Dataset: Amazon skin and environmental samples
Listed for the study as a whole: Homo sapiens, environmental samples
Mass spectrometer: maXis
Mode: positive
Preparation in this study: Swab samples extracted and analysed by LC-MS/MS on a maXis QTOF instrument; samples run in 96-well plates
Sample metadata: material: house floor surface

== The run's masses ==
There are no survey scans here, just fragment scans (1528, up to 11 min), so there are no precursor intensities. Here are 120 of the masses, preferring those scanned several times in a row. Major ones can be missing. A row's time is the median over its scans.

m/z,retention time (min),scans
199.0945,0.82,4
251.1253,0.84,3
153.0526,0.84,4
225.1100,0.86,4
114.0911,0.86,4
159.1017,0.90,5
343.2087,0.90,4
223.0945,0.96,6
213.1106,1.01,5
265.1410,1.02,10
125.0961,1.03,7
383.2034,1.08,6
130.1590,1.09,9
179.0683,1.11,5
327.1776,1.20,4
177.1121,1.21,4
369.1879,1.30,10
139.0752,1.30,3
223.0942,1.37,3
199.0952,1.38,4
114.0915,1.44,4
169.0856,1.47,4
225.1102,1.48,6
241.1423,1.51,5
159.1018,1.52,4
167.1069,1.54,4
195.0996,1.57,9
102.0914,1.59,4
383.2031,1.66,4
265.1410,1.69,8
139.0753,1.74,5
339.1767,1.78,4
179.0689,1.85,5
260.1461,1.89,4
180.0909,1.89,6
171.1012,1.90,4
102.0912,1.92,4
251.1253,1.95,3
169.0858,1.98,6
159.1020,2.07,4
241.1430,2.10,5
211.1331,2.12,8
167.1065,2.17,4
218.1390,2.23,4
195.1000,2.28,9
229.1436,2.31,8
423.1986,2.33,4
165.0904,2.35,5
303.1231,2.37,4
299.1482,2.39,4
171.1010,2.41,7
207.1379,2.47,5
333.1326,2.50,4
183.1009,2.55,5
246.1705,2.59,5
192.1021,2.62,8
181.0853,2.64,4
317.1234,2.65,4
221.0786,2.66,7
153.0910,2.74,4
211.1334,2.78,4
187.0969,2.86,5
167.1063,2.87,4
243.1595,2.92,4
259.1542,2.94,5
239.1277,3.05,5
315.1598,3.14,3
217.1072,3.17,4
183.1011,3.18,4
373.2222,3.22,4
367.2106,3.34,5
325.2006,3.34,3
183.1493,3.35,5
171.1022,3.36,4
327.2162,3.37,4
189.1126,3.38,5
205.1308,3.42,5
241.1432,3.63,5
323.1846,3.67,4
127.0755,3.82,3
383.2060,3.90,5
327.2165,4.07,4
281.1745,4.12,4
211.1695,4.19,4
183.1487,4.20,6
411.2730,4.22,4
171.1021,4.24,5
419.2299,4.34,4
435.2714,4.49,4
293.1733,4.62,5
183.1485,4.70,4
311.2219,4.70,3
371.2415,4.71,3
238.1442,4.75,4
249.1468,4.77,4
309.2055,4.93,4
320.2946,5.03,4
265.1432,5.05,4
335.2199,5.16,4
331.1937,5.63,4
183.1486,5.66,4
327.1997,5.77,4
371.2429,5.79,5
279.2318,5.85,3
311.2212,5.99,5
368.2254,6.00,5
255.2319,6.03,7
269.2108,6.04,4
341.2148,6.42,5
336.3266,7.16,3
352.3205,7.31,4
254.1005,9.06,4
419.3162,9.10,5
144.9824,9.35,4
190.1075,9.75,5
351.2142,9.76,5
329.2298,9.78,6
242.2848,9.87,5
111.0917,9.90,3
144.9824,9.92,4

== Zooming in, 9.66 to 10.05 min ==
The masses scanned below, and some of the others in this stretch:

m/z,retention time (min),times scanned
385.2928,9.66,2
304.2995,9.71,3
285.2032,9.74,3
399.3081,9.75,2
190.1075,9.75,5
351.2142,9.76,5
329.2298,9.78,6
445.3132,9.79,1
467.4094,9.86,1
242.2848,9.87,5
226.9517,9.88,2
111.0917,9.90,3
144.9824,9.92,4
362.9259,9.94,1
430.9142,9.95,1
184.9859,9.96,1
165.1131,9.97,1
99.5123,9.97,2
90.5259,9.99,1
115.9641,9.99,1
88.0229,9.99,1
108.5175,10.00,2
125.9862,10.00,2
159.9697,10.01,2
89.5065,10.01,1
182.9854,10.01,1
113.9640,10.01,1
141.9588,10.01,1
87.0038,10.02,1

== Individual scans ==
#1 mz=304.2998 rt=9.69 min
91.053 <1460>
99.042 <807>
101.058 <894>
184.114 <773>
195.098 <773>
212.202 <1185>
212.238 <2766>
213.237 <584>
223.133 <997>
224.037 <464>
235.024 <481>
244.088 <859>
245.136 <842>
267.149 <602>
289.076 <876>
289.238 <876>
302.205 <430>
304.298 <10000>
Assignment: Composition C21H38N+; not identified further.

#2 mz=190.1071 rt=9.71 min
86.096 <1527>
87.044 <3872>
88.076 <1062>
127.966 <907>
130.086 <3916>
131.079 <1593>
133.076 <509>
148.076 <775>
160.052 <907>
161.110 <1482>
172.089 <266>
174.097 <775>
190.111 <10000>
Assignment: Mass differences fit C2H4O2 to 130.086. Low-mass fragments fit 133.076 C8H9N2+, 88.076 C4H10NO+, 87.044 C4H7O2+, 86.096 C5H12N+. Commonly read as 86.096 (leucine or isoleucine immonium), though other structures fit. No formula scored well. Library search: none.

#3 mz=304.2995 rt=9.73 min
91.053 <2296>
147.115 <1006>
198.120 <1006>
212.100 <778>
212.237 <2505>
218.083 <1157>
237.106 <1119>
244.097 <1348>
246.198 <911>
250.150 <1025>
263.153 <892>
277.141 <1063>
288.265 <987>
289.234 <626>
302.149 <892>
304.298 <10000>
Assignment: Composition C21H38N+; not identified further.

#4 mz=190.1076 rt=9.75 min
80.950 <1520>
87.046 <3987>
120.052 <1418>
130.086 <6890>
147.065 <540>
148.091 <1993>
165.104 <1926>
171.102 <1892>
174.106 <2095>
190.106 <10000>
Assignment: Composition C8H16NO4+; not identified further.

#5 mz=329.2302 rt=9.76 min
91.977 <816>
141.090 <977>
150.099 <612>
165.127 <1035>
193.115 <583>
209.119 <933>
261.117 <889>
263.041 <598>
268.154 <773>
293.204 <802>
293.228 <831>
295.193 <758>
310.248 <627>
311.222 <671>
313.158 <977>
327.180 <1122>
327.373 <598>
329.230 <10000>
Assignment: Tentative composition C18H33O5+. This spectrum alone may not be enough to confirm it.

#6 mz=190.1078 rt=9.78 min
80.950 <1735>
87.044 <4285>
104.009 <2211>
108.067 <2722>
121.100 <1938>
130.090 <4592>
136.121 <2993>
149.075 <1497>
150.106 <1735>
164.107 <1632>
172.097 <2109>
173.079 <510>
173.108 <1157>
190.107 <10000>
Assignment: Tentative composition C8H16NO4+.

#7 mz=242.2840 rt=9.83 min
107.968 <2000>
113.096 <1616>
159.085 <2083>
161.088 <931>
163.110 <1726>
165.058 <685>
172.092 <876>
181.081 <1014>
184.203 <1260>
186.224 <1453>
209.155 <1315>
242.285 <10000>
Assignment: Tentative composition C16H36N+.

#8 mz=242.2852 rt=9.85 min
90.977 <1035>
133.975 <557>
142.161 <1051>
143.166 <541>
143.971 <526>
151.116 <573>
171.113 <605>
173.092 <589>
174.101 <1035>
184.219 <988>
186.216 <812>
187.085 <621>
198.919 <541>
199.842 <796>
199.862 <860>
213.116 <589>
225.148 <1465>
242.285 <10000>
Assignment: Tentative composition C16H36N+.

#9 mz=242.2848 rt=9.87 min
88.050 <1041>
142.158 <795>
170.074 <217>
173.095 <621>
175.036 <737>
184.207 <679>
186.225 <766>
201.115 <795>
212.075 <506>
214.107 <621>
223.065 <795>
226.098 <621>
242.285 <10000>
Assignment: Composition C16H36N+; not identified further.

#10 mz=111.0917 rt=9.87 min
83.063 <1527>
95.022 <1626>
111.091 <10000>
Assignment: Tentative composition C6H11N2+. A better scan would help confirm this.

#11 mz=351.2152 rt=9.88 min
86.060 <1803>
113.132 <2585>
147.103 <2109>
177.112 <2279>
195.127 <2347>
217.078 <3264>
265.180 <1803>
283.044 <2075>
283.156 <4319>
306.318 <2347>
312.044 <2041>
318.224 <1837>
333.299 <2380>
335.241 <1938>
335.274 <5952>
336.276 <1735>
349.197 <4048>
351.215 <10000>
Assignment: Low-mass fragments fit 113.132 C8H17+, 86.060 C4H8NO+. No formula scored well. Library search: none.

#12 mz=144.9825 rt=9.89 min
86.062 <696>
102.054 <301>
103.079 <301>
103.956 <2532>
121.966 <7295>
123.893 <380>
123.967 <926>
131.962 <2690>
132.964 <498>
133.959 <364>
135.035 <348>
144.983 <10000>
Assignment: Tentative composition C5H2N2NaS+. A better scan would help confirm this. Much of the strong signal is not assigned to this ion.

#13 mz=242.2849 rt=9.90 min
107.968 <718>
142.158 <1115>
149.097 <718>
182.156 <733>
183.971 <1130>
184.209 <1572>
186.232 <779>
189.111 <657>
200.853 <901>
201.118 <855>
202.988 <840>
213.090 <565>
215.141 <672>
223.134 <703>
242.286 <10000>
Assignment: Tentative composition C16H36N+.

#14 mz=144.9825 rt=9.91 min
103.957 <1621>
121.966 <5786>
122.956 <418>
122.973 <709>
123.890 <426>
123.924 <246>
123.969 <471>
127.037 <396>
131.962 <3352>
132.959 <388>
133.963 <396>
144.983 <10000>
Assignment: Likely inorganic or metal-containing ion.

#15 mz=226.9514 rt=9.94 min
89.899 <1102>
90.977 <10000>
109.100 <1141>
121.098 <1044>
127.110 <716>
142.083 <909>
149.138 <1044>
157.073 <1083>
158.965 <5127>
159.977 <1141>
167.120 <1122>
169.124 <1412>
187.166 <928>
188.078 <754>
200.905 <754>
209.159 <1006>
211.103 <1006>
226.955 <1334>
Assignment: Likely salt cluster ion. A better scan would help confirm this.

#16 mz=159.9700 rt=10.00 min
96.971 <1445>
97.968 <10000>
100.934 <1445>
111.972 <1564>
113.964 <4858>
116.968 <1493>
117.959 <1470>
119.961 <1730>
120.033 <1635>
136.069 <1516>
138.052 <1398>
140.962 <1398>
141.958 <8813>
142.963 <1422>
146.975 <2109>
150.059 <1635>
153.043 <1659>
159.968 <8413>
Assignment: Mass differences fit H2O to 141.958, C2H2O to 117.959, CH2O2 to 113.964. No formula scored well. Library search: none.

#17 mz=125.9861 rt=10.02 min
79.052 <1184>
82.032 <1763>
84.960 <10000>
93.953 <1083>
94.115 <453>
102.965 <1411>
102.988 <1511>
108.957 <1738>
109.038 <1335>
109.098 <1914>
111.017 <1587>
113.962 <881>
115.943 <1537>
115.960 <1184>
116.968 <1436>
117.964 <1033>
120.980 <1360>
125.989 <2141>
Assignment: Likely inorganic or metal-containing ion. A better scan would help confirm this.

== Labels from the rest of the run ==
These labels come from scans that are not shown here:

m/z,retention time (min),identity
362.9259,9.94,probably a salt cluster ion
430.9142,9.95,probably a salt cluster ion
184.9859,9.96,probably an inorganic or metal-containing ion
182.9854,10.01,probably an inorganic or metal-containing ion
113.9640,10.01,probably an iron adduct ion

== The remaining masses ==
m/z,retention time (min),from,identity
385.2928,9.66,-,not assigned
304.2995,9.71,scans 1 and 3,probably C21H38N+
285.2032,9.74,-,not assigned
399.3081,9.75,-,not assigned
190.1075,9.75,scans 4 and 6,probably C8H16NO4+
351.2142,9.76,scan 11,not assigned
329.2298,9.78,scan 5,tentatively C18H33O5+
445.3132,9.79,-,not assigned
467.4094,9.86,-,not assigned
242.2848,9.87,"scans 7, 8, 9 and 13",tentatively C16H36N+
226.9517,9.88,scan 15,probably a salt cluster ion
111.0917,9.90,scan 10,tentatively C6H11N2+
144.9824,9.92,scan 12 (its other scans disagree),tentatively C5H2N2NaS+ (the spectrum may be mixed)
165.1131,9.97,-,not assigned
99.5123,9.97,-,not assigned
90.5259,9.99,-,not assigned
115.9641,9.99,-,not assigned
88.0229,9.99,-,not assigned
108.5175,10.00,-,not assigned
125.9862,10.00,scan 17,probably an inorganic or metal-containing ion
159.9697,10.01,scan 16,not assigned
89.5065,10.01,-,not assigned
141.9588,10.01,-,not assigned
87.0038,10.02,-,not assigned